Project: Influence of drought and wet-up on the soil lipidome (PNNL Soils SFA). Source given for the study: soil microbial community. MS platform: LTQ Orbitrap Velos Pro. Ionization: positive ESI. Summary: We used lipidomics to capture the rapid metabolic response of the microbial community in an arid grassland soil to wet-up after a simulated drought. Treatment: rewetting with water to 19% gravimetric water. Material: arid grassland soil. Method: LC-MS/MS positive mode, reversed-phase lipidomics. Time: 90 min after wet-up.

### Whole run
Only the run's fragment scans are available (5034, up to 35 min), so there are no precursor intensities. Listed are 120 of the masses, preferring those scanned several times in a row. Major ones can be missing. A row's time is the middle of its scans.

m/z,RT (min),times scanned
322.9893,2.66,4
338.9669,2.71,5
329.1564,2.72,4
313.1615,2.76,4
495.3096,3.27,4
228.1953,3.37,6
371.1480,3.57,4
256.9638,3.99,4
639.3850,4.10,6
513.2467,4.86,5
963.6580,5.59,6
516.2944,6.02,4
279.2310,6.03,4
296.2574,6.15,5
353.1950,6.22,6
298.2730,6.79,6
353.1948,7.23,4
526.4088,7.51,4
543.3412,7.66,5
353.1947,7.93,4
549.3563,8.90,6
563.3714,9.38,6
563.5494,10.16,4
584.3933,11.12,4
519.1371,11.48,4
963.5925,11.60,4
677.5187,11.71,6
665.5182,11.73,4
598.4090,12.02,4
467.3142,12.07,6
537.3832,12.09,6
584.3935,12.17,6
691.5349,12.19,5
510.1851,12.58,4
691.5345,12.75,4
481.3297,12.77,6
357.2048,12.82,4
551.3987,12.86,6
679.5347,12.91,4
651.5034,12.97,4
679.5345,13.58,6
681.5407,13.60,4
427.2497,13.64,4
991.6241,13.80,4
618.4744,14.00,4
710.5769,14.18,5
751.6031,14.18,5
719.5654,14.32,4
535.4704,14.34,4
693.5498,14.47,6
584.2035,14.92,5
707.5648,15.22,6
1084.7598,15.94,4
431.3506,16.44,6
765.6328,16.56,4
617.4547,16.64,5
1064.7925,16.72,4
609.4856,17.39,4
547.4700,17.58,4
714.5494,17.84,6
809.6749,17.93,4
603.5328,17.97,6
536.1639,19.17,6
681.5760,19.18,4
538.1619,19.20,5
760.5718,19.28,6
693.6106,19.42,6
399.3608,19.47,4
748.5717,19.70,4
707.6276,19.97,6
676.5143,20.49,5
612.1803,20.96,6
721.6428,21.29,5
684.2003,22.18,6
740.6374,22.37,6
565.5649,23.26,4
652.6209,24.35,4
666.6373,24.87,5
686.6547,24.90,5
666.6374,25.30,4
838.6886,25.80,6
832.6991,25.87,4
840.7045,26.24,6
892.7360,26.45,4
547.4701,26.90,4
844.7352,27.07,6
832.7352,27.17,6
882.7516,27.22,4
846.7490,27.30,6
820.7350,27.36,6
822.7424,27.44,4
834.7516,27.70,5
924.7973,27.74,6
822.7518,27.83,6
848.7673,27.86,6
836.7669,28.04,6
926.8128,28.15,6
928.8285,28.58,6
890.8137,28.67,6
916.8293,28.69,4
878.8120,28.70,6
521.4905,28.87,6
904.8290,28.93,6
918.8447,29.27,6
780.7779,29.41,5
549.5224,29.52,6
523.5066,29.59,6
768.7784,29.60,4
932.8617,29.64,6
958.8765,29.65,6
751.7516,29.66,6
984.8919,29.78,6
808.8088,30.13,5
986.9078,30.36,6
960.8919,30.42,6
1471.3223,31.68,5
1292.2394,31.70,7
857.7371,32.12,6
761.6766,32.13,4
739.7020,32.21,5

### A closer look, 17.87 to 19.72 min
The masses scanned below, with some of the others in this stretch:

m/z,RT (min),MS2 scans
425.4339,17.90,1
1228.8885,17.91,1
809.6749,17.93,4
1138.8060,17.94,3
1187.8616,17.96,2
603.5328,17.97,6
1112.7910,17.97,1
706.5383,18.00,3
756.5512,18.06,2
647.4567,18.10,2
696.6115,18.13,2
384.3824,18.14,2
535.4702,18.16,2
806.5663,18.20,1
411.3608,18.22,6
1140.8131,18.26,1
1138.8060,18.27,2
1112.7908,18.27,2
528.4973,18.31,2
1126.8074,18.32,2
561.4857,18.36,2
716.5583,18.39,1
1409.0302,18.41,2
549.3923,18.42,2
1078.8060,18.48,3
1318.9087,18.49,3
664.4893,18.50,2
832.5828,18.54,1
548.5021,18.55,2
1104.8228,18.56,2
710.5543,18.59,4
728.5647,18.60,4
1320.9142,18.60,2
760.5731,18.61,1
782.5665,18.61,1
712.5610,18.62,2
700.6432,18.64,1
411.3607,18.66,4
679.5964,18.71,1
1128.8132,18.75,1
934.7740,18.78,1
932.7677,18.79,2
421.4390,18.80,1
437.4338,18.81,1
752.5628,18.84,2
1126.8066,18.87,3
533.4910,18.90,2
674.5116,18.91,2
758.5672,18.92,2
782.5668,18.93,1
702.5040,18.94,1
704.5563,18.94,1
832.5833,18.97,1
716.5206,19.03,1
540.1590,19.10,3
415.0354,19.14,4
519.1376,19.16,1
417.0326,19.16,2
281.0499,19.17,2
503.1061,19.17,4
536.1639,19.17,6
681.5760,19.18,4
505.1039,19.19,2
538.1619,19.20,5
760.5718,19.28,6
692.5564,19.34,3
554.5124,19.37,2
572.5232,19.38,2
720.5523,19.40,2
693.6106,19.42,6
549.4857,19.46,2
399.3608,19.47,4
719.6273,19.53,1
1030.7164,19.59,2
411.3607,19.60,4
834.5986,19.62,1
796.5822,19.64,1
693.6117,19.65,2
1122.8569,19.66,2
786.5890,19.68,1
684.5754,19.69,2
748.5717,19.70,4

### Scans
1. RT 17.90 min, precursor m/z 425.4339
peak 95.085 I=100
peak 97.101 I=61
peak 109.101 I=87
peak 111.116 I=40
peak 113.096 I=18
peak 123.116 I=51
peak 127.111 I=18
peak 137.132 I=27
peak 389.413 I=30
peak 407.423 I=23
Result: Likely formula C28H56O2 ([M+H]+, ion C28H57O2+). Confidence 0.99. Likely class: Fatty Acyls.
Peaks: 95.085 C7H11+; 97.101 C7H13+; 109.101 C8H13+; 111.116 C8H15+; 113.096 C7H13O+; 123.116 C9H15+; 127.111 C8H15O+; 137.132 C10H17+; 389.413 C28H53+; 407.423 C28H55O+

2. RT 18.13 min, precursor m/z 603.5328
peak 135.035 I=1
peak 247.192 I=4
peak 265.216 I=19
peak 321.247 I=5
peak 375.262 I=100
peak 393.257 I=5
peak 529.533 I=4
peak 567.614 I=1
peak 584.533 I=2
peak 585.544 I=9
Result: Best ion formula, uncertain: C39H71O4+. A better scan would help confirm this. Much of the strong signal is not assigned to this ion.

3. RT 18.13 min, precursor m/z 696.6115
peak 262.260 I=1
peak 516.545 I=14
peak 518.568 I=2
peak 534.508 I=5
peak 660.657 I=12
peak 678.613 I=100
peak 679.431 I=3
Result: Likely inorganic or metal-containing ion. Confidence 0.80.

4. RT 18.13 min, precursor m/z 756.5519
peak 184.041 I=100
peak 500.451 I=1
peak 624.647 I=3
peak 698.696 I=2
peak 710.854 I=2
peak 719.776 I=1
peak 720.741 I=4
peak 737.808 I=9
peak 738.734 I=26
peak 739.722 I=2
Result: Best ion formula, uncertain: C42H79NO8P+. A better scan would help confirm this.

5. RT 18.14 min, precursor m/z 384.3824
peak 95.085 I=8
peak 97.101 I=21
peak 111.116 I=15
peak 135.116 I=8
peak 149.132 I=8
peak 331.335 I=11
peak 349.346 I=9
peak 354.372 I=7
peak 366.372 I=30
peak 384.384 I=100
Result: Composition C24H50NO2+; not identified further. Confidence 0.99.
Peaks: 95.085 C7H11+; 97.101 C7H13+; 111.116 C8H15+; 135.116 C10H15+; 149.132 C11H17+; 331.335 C24H43+; 349.346 C24H45O+; 354.372 C23H48NO+; 366.372 C24H48NO+; 384.384 C24H50NO2+ precursor

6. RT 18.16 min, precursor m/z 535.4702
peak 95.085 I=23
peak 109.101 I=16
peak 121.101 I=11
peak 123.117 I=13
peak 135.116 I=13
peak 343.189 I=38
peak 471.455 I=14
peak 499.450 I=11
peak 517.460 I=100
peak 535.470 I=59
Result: Composition C34H63O4+; not identified further. Confidence 0.98. Likely class: Fatty Acyls.
Peaks: 95.085 C7H11+; 109.101 C8H13+; 121.101 C9H13+; 123.117 C9H15+; 135.116 C10H15+; 471.455 C33H59O+; 499.450 C34H59O2+; 517.460 C34H61O3+; 535.470 C34H63O4+ precursor

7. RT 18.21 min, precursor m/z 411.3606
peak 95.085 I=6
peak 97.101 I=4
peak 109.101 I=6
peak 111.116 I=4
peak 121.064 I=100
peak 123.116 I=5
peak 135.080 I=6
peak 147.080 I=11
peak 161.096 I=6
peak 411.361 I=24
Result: Composition C29H47O+; not identified further. Confidence 1.00.
Peaks: 95.085 C7H11+; 109.101 C8H13+; 111.116 C8H15+; 121.064 C8H9O+; 123.116 C9H15+; 135.080 C9H11O+; 147.080 C10H11O+; 161.096 C11H13O+; 411.361 C29H47O+ precursor

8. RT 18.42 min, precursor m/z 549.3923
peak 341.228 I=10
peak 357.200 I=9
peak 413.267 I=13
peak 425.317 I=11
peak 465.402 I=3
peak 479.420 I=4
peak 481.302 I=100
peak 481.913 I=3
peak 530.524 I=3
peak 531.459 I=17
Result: Best ion formula, uncertain: C36H53O4+. A better scan would help confirm this. Much of the strong signal is not assigned to this ion.

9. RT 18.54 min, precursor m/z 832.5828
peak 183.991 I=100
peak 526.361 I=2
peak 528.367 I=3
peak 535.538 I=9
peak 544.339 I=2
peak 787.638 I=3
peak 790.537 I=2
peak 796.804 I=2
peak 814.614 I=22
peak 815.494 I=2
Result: Best ion formula, uncertain: C48H83NO8P+. A better scan would help confirm this. Confidence 0.69.
Peaks: 183.991 C7H5O4P+•

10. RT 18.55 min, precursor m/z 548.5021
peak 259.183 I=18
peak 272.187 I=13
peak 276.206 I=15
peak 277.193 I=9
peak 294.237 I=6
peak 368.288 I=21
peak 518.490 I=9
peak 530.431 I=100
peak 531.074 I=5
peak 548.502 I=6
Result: Composition C35H66NO3+; not identified further. A better scan would help confirm this. Much of the strong signal is not assigned to this ion.

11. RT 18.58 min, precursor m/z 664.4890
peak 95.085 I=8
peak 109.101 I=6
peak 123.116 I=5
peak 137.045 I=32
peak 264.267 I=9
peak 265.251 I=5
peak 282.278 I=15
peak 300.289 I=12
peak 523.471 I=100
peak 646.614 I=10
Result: phosphatidylethanolamine; PE 30:0; C35H70NO8P; [M+H]+.
Peaks: 95.085 C7H11+; 109.101 C8H13+; 123.116 C9H15+; 264.267 C18H34N+; 265.251 C18H33O+; 282.278 C18H36NO+; 300.289 C18H38NO2+; 523.471 C33H63O4+

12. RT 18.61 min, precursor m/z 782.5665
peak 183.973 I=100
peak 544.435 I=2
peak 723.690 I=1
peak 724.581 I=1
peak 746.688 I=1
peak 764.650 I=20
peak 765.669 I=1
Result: Best ion formula, uncertain: C44H81NO8P+. A better scan would help confirm this. Much of the strong signal is not assigned to this ion.

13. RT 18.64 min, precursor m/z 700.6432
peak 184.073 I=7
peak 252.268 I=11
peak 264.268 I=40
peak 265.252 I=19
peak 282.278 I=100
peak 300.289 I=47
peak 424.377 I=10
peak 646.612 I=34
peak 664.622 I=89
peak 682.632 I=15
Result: Likely formula C42H85NO6 ([M+H]+, ion C42H86NO6+). Confidence 0.99. Likely class: Sphingolipids.
Peaks: 252.268 C17H34N+; 264.268 C18H34N+; 265.252 C18H33O+; 282.278 C18H36NO+; 300.289 C18H38NO2+; 646.612 C42H80NO3+; 664.622 C42H82NO4+; 682.632 C42H84NO5+

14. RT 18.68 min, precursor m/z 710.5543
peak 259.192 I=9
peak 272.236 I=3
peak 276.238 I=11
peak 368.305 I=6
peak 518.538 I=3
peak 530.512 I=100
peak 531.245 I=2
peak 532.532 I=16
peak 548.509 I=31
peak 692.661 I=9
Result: Likely formula C41H77NO9 ([M+H-H2O]+, ion C41H76NO8+). Confidence 0.71. Likely class: Sphingolipids. A better scan would help confirm this.
Peaks: 530.512 C32H68NO4+

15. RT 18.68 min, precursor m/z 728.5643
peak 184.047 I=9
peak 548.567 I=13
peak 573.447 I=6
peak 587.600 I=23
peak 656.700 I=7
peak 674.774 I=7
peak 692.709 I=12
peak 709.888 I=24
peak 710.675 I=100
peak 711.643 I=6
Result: Best ion formula, uncertain: C41H78NO9+. A better scan would help confirm this. Much of the strong signal is not assigned to this ion.

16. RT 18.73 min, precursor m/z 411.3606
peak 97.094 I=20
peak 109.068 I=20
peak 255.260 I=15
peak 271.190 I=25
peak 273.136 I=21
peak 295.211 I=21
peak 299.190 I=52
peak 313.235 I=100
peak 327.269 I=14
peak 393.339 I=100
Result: Composition C29H47O+; not identified further. A better scan would help confirm this. Much of the strong signal is not assigned to this ion.

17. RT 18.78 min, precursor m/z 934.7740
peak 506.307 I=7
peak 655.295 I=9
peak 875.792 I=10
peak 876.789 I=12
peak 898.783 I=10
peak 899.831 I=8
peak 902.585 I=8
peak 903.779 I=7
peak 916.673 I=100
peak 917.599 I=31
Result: Best ion formula, uncertain: C60H102NO6+. The selected precursor is its M+2 isotope peak.

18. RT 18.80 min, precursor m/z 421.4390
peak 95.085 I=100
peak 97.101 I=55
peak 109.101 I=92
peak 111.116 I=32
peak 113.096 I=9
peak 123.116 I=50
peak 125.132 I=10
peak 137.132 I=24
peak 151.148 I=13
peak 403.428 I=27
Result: Likely formula C29H56O ([M+H]+, ion C29H57O+). Confidence 0.80.
Candidates for C29H56O [M+H]+, with the chance of each: nonacos-10-en-2-one, CCCCCCCCCCCCCCCCCCC=CCCCCCCCC(C)=O, p=0.18; other, p=0.82
Peaks: 95.085 C7H11+; 97.101 C7H13+; 109.101 C8H13+; 111.116 C8H15+; 113.096 C7H13O+; 123.116 C9H15+; 125.132 C9H17+; 137.132 C10H17+; 151.148 C11H19+; 403.428 C29H55+

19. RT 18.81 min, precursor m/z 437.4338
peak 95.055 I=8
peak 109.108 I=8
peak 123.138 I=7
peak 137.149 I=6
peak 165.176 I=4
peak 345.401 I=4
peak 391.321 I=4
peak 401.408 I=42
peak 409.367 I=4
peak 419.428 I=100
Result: Composition C29H57O2+; not identified further. A better scan would help confirm this.

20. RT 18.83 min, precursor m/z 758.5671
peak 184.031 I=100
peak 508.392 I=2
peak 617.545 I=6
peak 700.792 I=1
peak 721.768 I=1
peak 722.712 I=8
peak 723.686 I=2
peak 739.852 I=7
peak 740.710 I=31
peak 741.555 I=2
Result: Best ion formula, uncertain: C42H81NO8P+.

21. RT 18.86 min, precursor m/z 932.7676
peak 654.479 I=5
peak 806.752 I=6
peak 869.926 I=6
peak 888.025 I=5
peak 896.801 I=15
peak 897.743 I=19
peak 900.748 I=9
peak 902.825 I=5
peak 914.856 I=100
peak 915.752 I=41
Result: Best ion formula, uncertain: C60H102NO6+.

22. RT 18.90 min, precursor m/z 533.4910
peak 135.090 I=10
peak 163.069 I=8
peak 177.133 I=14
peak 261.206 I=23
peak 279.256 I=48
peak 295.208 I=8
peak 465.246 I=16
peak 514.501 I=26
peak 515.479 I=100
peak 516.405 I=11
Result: Best ion formula, uncertain: C35H65O3+.

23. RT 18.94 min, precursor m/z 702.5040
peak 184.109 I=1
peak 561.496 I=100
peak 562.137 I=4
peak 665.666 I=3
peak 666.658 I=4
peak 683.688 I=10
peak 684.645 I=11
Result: Best ion formula, uncertain: C38H73NO8P+.

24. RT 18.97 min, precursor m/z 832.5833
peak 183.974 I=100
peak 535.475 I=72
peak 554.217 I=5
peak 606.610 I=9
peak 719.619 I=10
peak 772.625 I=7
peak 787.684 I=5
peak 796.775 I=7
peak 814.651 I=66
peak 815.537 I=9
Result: Best ion formula, uncertain: C48H83NO8P+.

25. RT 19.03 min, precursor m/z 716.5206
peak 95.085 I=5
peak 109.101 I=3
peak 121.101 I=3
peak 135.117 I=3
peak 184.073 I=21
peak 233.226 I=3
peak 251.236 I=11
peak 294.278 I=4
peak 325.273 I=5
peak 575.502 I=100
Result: Composition C39H75NO8P+; not identified further. Confidence 1.00. Likely class: Glycerophospholipids.
Peaks: 95.085 C7H11+; 184.073 C5H15NO4P+; 251.236 C17H31O+; 325.273 C20H37O3+; 575.502 C37H67O4+

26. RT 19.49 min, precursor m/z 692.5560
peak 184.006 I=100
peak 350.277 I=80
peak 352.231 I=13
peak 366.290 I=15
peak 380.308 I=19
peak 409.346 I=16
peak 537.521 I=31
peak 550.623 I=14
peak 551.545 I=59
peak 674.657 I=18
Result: Best ion formula, uncertain: C38H79NO7P+. A better scan would help confirm this.

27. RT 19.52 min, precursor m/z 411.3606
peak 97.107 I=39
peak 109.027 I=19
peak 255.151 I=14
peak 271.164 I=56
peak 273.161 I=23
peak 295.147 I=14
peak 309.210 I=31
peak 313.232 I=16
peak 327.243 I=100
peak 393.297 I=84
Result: Composition C29H47O+; not identified further. A better scan would help confirm this. Much of the strong signal is not assigned to this ion.

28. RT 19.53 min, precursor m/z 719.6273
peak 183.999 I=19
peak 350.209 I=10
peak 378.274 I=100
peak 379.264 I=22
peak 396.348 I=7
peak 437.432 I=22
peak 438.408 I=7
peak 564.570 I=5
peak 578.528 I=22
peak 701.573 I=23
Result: Best ion formula, uncertain: C44H83N2O5+. A better scan would help confirm this. Confidence 0.69.
Peaks: 378.274 C23H38O4+•; 379.264 C26H35O2+; 564.570 C37H74NO2+

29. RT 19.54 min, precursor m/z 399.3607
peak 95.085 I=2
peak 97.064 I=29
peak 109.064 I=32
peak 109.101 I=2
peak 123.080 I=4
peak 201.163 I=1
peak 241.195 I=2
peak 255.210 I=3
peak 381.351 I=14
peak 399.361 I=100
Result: [M+H]+ of C28H46O; best candidate, uncertain: campest-4-en-3-one, CC(C)C(C)CCC(C)C1CCC2C3CCC4=CC(=O)CCC4(C)C3CCC12C. Confidence 0.68. Likely class: Steroids and steroid derivatives.
Candidates for C28H46O [M+H]+, with the chance of each: campest-4-en-3-one, CC(C)C(C)CCC(C)C1CCC2C3CCC4=CC(=O)CCC4(C)C3CCC12C, p=0.68; CCC(C)CCCC(C)C1CCC2C3CCC4=CC(=O)CCC4(C)C3CCC12C, p=0.03; other, p=0.29
Peaks: 95.085 C7H11+; 97.064 C6H9O+; 109.064 C7H9O+; 109.101 C8H13+; 123.080 C8H11O+; 201.163 C15H21+; 241.195 C18H25+; 255.210 C19H27+; 381.351 C28H45+; 399.361 C28H47O+ precursor

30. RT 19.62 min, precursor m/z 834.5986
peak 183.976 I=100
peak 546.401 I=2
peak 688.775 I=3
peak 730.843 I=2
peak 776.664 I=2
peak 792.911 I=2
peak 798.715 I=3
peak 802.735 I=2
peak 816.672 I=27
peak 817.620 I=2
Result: Best ion formula, uncertain: C48H85NO8P+. Confidence 0.71.

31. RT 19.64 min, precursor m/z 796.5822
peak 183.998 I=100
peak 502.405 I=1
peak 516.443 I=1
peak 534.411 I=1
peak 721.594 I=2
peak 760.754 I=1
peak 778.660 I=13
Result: Best ion formula, uncertain: C45H83NO8P+. Much of the strong signal is not assigned to this ion.

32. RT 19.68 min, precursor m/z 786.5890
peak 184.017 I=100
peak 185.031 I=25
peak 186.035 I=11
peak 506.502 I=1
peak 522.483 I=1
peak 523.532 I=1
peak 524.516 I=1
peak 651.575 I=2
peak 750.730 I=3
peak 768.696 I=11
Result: Best ion formula, uncertain: C44H83NO8P+. The selected precursor is its M+2 isotope peak.

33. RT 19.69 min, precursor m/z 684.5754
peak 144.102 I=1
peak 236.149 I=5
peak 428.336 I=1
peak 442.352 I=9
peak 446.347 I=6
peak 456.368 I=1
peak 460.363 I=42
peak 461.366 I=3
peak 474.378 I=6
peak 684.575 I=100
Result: DGTS 30:0, C40H77NO7, [M+H]+; DGTS or DGTA betaine lipid by its class-specific fragments.
Peaks: 236.149 C10H22NO5+; 442.352 C25H48NO5+; 446.347 C24H48NO6+; 460.363 C25H50NO6+; 474.378 C26H52NO6+; 684.575 C40H78NO7+ precursor

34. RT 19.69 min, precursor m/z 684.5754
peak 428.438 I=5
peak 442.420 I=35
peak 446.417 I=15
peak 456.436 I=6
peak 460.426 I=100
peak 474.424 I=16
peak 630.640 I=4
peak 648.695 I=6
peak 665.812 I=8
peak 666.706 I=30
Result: Composition C40H78NO7+; not identified further. Confidence 0.98. Likely class: Glycerolipids. A better scan would help confirm this.
Peaks: 460.426 C31H56O2+•

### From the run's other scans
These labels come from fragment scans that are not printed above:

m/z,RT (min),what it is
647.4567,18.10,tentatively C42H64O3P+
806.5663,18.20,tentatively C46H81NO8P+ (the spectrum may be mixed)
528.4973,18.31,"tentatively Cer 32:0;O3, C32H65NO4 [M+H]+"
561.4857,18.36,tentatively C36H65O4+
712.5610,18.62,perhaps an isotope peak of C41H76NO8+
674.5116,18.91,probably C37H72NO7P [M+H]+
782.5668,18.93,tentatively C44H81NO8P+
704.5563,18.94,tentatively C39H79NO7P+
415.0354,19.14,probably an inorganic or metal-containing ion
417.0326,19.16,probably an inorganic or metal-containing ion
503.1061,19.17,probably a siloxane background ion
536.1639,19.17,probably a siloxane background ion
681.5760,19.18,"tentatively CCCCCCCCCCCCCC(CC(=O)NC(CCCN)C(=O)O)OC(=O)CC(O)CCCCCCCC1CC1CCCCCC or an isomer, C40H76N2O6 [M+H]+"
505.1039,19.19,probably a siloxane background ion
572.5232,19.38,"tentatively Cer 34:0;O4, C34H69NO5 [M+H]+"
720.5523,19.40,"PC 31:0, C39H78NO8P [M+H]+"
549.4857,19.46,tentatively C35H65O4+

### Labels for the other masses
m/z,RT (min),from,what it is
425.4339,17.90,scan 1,probably C28H56O2 [M+H]+
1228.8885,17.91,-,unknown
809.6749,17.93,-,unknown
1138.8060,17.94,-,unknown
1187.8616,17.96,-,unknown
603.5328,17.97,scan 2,tentatively C39H71O4+ (the spectrum may be mixed)
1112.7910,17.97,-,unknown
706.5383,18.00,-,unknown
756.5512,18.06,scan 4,tentatively C42H79NO8P+
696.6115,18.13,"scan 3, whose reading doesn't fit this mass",unknown
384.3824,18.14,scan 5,C24H50NO2+
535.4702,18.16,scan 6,C34H63O4+
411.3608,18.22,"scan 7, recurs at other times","C29H47O+ (perhaps background, or a peak's tail)"
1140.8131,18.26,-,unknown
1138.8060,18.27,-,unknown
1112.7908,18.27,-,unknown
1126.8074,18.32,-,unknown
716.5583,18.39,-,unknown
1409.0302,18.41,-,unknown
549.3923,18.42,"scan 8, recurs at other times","tentatively C36H53O4+ (the spectrum may be mixed) (perhaps background, or a peak's tail)"
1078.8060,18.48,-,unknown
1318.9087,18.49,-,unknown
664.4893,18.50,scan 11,"PE 30:0, C35H70NO8P [M+H]+"
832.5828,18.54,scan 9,tentatively C48H83NO8P+
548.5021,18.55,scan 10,probably C35H66NO3+ (the spectrum may be mixed)
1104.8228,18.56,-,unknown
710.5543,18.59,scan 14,probably C41H77NO9 [M+H-H2O]+
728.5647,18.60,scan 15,tentatively C41H78NO9+ (the spectrum may be mixed)
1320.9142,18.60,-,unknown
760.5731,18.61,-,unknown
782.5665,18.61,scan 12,tentatively C44H81NO8P+ (the spectrum may be mixed)
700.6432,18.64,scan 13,probably C42H85NO6 [M+H]+
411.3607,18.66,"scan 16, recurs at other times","probably C29H47O+ (the spectrum may be mixed) (perhaps background, or a peak's tail)"
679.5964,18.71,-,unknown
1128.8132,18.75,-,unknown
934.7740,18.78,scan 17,perhaps an isotope peak of C60H102NO6+
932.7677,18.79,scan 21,tentatively C60H102NO6+
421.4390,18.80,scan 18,probably C29H56O [M+H]+
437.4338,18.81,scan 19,probably C29H57O2+
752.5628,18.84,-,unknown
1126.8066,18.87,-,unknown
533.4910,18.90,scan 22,tentatively C35H65O3+
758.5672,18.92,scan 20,tentatively C42H81NO8P+
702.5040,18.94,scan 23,tentatively C38H73NO8P+
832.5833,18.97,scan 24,tentatively C48H83NO8P+
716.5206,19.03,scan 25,C39H75NO8P+
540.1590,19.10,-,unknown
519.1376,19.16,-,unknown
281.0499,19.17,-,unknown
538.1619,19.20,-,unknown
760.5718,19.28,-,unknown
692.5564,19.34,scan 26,tentatively C38H79NO7P+
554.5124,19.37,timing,probably [M+H-H2O]+ of the molecule that gives 572.5232 (tentatively Cer 34:0;O4)
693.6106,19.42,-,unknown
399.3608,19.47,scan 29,"tentatively campest-4-en-3-one, C28H46O [M+H]+"
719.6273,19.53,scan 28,tentatively C44H83N2O5+
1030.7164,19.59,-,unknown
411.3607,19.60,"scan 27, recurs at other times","probably C29H47O+ (the spectrum may be mixed) (perhaps background, or a peak's tail)"
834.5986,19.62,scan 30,tentatively C48H85NO8P+
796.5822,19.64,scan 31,tentatively C45H83NO8P+ (the spectrum may be mixed)
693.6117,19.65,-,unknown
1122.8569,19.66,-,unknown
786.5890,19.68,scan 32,perhaps an isotope peak of C44H83NO8P+
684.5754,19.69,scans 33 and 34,"DGTS 30:0, C40H77NO7 [M+H]+"
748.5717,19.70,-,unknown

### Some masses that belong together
- At 19.38 min, 2 masses probably come from one molecule, tentatively Cer 34:0;O4 (C34H69NO5): 572.5232 [M+H]+ and 554.5124 [M+H-H2O]+.